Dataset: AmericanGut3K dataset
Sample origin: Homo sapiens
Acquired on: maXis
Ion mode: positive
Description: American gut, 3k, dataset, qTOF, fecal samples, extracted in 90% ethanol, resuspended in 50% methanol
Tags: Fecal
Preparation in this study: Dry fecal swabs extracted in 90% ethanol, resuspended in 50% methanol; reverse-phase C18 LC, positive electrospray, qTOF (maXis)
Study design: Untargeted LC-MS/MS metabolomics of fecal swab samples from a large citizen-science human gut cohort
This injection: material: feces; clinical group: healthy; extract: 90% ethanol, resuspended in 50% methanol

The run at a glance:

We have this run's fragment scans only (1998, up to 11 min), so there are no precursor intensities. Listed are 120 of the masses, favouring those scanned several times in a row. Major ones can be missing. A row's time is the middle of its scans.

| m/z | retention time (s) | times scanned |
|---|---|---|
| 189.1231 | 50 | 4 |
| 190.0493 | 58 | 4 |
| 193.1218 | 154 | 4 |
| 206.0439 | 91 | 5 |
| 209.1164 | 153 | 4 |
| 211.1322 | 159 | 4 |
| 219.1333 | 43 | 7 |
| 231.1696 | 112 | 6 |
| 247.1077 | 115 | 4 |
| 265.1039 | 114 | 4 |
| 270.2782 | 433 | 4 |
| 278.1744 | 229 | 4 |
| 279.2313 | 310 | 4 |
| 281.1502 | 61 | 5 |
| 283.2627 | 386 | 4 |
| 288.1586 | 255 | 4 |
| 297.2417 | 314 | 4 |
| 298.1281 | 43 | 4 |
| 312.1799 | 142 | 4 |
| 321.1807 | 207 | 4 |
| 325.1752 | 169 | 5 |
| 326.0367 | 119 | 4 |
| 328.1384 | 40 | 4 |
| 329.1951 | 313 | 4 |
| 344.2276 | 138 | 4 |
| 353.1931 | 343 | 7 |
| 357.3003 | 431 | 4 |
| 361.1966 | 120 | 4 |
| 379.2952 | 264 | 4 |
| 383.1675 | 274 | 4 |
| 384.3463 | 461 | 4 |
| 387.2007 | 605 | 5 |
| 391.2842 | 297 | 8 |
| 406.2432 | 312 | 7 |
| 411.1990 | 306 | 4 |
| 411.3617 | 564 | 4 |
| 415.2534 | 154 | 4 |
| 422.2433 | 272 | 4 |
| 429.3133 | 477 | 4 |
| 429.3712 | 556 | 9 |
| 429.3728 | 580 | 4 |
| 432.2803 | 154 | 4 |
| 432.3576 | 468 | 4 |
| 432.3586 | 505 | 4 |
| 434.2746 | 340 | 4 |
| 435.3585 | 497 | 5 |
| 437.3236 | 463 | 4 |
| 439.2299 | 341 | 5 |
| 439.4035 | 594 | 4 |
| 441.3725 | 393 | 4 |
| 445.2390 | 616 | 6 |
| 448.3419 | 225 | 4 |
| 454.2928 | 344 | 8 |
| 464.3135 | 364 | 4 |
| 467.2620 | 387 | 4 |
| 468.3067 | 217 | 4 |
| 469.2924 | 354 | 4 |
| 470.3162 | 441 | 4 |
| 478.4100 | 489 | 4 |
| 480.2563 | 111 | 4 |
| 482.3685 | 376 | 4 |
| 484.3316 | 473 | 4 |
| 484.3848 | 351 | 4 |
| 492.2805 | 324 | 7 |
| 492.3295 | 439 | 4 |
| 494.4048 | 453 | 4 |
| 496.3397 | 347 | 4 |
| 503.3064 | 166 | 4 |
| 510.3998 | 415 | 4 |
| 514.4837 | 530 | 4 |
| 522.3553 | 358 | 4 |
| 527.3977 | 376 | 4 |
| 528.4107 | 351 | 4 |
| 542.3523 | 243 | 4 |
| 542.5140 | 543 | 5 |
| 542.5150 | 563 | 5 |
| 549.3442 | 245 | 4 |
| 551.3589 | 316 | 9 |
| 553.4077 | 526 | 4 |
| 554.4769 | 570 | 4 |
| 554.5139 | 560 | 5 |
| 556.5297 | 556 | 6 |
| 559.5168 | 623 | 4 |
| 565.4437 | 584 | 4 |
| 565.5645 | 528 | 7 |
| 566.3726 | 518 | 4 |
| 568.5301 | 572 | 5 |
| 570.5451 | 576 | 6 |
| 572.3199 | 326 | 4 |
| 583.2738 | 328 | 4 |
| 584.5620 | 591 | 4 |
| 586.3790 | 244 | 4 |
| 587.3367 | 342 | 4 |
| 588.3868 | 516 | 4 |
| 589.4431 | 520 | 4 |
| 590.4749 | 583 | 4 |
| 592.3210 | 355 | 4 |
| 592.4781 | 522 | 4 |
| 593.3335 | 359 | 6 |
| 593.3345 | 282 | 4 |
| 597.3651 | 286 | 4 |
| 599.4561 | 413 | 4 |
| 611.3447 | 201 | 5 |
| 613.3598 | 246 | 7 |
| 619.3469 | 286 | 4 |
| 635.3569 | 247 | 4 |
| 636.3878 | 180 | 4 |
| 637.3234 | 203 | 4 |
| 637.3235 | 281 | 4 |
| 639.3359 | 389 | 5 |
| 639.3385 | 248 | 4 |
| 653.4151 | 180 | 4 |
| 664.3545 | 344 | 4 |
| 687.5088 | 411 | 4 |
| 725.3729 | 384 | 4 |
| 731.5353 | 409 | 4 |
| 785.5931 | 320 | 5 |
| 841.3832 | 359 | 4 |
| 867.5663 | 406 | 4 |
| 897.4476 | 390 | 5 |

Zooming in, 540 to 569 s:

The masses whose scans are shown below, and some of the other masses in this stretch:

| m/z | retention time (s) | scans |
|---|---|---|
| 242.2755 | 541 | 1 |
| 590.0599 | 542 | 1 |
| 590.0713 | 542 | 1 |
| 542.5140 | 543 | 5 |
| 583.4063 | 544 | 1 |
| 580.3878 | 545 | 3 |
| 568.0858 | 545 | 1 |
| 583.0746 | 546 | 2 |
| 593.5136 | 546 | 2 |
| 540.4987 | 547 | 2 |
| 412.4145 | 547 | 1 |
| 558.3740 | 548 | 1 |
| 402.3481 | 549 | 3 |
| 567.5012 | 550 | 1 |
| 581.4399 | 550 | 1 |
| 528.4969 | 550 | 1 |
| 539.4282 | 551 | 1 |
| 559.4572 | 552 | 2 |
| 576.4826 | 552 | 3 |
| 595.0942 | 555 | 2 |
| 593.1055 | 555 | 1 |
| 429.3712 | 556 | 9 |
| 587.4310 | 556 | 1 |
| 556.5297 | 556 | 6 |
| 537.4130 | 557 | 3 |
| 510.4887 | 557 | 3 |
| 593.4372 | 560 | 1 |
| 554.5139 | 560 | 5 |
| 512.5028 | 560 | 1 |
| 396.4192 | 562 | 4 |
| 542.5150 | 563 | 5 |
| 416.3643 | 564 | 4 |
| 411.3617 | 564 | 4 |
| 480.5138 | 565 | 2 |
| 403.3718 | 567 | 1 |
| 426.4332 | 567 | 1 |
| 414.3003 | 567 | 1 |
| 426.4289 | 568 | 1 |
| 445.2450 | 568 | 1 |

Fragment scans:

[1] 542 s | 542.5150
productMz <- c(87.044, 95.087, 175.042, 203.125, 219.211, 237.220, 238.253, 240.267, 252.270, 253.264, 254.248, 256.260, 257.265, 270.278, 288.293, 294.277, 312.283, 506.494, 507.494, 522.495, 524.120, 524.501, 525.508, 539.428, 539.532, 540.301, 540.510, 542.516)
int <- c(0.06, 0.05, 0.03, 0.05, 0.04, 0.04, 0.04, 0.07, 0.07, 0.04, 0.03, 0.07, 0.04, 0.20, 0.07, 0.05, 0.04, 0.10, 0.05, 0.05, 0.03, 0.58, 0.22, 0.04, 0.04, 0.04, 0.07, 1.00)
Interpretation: Likely formula C33H67NO4 ([M+H]+, ion C33H68NO4+). Estimated probability 0.93. Likely class: Sphingolipids.
Peaks:
- 87.044: C4H7O2+
- 219.211: C16H27+
- 237.220: C16H29O+
- 238.253: C16H32N+
- 240.267: C16H34N+
- 254.248: C16H32NO+
- 270.278: C17H36NO+
- 294.277: C19H36NO+
- 506.494: C33H64NO2+ (loss of 2 H2O)
- 524.501: C33H66NO3+ (loss of H2O)
- 542.516: C33H68NO4+ precursor

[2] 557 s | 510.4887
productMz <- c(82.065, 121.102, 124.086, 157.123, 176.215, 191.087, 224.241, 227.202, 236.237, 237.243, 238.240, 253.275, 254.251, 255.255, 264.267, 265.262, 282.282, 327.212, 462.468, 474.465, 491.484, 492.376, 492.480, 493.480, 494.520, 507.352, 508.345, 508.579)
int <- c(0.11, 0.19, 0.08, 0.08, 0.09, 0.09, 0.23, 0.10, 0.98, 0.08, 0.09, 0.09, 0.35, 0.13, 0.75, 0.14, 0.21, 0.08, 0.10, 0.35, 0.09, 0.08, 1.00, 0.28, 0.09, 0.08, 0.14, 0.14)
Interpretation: The ion is C32H64NO3+. A better scan would help confirm this.

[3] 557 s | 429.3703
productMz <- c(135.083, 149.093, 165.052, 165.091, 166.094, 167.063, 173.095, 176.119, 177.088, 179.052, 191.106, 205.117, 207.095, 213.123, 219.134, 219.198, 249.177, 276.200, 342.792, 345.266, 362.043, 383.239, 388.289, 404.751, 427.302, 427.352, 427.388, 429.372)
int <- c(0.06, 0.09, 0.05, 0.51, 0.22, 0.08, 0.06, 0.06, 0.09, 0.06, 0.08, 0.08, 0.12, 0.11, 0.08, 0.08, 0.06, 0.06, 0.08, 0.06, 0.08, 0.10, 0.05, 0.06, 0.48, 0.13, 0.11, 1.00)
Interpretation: The ion is C29H49O2+. A better scan would help confirm this.

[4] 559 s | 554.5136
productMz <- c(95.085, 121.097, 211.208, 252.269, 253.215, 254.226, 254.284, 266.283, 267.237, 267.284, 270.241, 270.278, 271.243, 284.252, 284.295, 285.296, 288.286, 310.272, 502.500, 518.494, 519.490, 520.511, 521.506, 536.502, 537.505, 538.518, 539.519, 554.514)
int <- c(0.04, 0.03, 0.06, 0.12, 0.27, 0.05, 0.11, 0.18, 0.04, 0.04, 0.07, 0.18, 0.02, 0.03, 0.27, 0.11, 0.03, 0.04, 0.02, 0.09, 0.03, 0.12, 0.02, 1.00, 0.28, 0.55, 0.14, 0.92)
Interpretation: Likely formula C34H67NO4 ([M+H]+, ion C34H68NO4+). Estimated probability 0.96. Likely class: Sphingolipids.
Peaks:
- 95.085: C7H11+
- 253.215: C16H29O2+
- 254.284: C17H36N+
- 266.283: C18H36N+
- 270.241: C16H32NO2+
- 270.278: C17H36NO+
- 284.295: C18H38NO+
- 536.502: C34H66NO3+ (loss of H2O)
- 554.514: C34H68NO4+ precursor

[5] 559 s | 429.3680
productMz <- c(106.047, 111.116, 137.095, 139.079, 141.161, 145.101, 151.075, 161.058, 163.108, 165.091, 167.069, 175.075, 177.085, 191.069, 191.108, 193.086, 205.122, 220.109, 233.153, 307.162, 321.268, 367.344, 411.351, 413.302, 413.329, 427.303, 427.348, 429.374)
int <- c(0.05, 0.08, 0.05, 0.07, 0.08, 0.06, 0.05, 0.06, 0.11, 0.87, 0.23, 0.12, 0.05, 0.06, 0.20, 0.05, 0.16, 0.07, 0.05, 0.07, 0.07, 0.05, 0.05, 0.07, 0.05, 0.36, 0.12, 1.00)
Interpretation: Low-mass fragments fit 151.075 C9H11O2+, 145.101 C11H13+, 111.116 C8H15+. Formula: undetermined. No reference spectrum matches.

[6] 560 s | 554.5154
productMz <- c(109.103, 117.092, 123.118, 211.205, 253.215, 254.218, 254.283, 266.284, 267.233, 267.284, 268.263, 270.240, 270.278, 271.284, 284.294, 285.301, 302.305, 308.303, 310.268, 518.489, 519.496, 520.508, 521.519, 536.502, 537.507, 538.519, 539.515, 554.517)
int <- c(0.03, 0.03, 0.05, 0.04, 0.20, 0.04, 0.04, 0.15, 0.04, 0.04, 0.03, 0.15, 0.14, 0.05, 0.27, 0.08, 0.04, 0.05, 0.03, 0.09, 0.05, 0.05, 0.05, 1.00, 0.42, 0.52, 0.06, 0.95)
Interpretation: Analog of Cer 30:0;O2; mass difference +70.0419, +C4H6O. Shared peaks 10, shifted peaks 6. So [M+H]+ of C34H67NO4. The link is tentative.
Peaks:
- 254.283: C17H36N+
- 266.284: C18H36N+
- 270.240: C16H32NO2+
- 284.294: C18H38NO+
- 302.305: C18H40NO2+
- 518.489: C34H64NO2+ (loss of 2 H2O)
- 536.502: C34H66NO3+ (loss of H2O)
- 554.517: C34H68NO4+ precursor

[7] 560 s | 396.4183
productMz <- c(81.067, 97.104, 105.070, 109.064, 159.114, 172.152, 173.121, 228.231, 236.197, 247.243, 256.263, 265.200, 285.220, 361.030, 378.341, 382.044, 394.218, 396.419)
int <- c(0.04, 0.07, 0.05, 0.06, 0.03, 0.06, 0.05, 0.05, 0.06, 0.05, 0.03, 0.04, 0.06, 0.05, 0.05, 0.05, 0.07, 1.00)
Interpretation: Ion formula probably C26H54NO+. A better scan would help confirm this.

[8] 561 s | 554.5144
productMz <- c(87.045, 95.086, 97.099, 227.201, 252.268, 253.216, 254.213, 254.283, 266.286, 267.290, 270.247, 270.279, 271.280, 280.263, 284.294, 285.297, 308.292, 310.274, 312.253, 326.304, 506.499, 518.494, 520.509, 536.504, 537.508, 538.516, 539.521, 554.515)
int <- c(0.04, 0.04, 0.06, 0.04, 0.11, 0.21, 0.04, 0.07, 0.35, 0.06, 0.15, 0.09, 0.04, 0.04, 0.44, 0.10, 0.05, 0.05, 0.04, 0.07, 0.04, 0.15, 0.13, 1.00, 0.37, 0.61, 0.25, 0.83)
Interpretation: Likely formula C34H67NO4 ([M+H]+, ion C34H68NO4+). Estimated probability 0.95. Likely class: Sphingolipids.
Peaks:
- 95.086: C7H11+
- 252.268: C17H34N+
- 253.216: C16H29O2+
- 254.283: C17H36N+
- 270.279: C17H36NO+
- 280.263: C18H34NO+
- 284.294: C18H38NO+
- 308.292: C20H38NO+
- 310.274: C19H36NO2+
- 312.253: C18H34NO3+
- 326.304: C20H40NO2+
- 518.494: C34H64NO2+ (loss of 2 H2O)
- 536.504: C34H66NO3+ (loss of H2O)
- 554.515: C34H68NO4+ precursor

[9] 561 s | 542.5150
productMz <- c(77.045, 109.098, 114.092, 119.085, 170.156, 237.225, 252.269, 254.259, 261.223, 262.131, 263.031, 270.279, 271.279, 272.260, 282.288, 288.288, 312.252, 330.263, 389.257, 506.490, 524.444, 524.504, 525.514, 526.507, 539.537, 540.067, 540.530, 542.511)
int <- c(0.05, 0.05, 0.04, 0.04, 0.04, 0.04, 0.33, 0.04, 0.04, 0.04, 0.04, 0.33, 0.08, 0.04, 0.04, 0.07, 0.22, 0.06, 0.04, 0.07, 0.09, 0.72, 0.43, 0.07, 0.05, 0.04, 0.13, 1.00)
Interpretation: Likely formula C33H67NO4 ([M+H]+, ion C33H68NO4+). Estimated probability 0.92. Likely class: Sphingolipids. A better scan would help confirm this.
Peaks:
- 114.092: C6H12NO+
- 119.085: C9H11+
- 252.269: C17H34N+
- 270.279: C17H36NO+
- 288.288: C17H38NO2+
- 330.263: C18H36NO4+
- 506.490: C33H64NO2+ (loss of 2 H2O)
- 524.504: C33H66NO3+ (loss of H2O)
- 542.511: C33H68NO4+ precursor

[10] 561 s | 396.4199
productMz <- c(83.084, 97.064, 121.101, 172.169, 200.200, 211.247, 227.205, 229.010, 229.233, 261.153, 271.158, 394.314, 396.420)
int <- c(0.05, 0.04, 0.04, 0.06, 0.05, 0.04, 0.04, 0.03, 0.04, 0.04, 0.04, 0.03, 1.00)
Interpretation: Ion formula probably C26H54NO+.

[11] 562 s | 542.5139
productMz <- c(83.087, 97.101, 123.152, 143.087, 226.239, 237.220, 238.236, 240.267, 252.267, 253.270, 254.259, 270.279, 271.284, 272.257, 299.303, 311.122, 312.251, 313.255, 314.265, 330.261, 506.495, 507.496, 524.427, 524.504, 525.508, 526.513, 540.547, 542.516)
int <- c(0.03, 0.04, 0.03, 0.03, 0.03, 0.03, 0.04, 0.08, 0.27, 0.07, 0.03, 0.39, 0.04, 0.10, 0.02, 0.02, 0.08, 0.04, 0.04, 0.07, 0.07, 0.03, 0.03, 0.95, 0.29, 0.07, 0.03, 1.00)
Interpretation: Likely formula C33H67NO4 ([M+H]+, ion C33H68NO4+). Estimated probability 0.96. Likely class: Sphingolipids.
Peaks:
- 97.101: C7H13+
- 240.267: C16H34N+
- 252.267: C17H34N+
- 270.279: C17H36NO+
- 272.257: C16H34NO2+
- 330.261: C18H36NO4+
- 524.504: C33H66NO3+ (loss of H2O)
- 542.516: C33H68NO4+ precursor

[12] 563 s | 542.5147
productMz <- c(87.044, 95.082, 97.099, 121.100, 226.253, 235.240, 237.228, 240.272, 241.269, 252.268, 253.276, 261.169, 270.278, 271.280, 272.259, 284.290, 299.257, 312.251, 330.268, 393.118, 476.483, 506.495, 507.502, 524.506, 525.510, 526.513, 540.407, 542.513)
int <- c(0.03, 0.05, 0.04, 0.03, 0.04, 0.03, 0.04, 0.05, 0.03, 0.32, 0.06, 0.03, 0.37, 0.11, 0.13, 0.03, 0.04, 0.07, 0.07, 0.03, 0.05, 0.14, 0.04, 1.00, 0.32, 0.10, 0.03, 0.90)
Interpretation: The ion is C33H68NO4+. A better scan would help confirm this.

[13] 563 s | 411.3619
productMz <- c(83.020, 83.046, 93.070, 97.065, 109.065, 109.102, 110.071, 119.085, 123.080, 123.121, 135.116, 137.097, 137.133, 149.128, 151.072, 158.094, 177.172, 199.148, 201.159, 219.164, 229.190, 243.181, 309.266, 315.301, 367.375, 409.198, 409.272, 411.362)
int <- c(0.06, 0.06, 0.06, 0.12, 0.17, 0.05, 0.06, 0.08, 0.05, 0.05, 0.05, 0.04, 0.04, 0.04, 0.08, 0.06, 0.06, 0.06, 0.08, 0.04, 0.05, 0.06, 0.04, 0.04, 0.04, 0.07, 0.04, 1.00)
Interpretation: Ion formula probably C29H47O+.

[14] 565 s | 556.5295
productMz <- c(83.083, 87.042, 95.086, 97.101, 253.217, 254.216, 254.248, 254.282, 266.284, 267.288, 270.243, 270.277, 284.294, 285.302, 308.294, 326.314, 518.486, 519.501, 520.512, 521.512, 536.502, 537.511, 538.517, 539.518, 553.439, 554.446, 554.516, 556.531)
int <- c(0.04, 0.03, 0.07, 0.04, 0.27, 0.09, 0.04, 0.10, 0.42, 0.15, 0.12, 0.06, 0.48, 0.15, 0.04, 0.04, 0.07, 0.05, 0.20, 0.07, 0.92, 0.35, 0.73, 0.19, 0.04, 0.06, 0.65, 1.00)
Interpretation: The ion is C34H70NO4+. Estimated probability 1.00.
Peaks:
- 95.086: C7H11+
- 97.101: C7H13+
- 253.217: C16H29O2+
- 254.248: C16H32NO+
- 254.282: C17H36N+
- 266.284: C18H36N+
- 270.243: C16H32NO2+
- 270.277: C17H36NO+
- 284.294: C18H38NO+
- 538.517: C34H68NO3+ (loss of H2O)
- 556.531: C34H70NO4+ precursor

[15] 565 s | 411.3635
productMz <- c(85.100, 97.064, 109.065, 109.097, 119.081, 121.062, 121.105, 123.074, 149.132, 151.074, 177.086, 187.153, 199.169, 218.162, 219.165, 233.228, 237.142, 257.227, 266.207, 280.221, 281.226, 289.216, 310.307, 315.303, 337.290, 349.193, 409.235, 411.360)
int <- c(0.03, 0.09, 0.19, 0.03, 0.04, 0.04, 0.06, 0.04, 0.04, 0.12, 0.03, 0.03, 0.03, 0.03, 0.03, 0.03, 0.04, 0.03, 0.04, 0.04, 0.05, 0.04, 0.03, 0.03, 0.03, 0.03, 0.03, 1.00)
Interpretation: Ion formula probably C29H47O+. A better scan would help confirm this.

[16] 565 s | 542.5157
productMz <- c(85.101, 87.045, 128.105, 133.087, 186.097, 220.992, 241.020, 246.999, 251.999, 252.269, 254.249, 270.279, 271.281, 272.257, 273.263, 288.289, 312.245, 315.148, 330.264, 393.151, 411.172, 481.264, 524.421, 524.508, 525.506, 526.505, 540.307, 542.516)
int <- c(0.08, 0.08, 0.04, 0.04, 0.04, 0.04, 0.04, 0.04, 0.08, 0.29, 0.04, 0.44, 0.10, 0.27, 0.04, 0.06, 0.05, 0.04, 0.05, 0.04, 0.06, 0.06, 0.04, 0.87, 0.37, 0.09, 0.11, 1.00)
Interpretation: The ion is C33H68NO4+. A better scan would help confirm this. Estimated probability 0.96.
Peaks:
- 85.101: C6H13+
- 252.269: C17H34N+
- 270.279: C17H36NO+
- 272.257: C16H34NO2+
- 288.289: C17H38NO2+
- 330.264: C18H36NO4+
- 542.516: C33H68NO4+ precursor

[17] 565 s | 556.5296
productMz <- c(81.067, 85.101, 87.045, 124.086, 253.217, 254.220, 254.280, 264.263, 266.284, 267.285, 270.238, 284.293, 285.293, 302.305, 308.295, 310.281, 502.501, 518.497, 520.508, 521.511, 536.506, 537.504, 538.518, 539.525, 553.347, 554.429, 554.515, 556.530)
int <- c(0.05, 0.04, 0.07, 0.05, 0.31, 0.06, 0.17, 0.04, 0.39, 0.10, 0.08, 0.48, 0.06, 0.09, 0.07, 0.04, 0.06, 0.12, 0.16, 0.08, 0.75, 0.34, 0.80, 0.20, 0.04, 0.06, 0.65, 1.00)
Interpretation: The ion is C34H70NO4+. A better scan would help confirm this.

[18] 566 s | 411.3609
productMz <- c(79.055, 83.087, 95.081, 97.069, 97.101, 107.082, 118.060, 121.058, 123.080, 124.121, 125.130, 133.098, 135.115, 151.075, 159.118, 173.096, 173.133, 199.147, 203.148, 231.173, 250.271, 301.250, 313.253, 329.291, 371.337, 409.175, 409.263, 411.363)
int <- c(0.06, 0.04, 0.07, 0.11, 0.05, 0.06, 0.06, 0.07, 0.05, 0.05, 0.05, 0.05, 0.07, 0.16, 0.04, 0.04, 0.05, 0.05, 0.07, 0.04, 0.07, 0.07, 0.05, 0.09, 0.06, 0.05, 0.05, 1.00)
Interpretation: Ion formula probably C29H47O+. A better scan would help confirm this.

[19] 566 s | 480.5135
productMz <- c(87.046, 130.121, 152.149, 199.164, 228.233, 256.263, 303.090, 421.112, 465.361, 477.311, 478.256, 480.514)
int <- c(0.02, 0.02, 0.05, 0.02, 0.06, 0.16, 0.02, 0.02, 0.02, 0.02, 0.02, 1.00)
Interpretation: The ion is C32H66NO+.

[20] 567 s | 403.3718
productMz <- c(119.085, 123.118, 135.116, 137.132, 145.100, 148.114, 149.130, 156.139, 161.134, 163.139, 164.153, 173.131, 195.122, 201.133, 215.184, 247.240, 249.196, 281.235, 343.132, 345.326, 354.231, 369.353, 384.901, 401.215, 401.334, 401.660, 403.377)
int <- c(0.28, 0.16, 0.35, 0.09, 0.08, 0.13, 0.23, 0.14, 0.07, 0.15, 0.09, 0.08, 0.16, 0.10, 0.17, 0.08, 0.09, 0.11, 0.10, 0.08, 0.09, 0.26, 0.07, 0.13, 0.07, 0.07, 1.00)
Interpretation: Low-mass fragments fit 145.100 C11H13+, 137.132 C10H17+, 135.116 C10H15+, 119.085 C9H11+. Formula: undetermined. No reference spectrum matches.

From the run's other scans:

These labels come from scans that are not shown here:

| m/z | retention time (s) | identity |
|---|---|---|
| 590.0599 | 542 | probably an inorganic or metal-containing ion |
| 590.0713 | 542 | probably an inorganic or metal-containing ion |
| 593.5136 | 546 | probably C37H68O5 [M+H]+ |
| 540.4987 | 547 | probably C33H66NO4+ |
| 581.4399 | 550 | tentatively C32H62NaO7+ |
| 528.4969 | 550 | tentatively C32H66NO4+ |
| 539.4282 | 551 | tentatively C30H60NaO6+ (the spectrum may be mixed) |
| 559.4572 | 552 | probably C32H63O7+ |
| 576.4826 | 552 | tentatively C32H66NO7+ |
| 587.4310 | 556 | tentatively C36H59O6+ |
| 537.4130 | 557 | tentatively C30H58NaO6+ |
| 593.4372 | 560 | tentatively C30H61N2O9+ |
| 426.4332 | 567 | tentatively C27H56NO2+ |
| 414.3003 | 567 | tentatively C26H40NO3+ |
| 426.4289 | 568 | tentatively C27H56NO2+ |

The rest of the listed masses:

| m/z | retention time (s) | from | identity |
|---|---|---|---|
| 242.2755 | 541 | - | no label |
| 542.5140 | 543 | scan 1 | probably C33H67NO4 [M+H]+ |
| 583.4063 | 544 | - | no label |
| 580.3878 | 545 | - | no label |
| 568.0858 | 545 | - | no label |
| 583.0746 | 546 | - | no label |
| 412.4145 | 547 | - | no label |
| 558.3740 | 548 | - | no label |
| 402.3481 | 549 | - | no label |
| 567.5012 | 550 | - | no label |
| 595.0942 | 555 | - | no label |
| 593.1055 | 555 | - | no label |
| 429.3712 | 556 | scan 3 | probably C29H49O2+ |
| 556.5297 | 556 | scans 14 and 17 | C34H70NO4+ |
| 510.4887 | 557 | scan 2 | probably C32H64NO3+ |
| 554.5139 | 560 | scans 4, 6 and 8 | probably C34H67NO4 [M+H]+ |
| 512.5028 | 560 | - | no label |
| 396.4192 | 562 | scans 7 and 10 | tentatively C26H54NO+ |
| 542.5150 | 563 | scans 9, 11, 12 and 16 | probably C33H67NO4 [M+H]+ |
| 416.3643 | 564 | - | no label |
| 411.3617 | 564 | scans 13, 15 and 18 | tentatively C29H47O+ |
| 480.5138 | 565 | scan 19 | probably C32H66NO+ |
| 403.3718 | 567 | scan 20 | no label |
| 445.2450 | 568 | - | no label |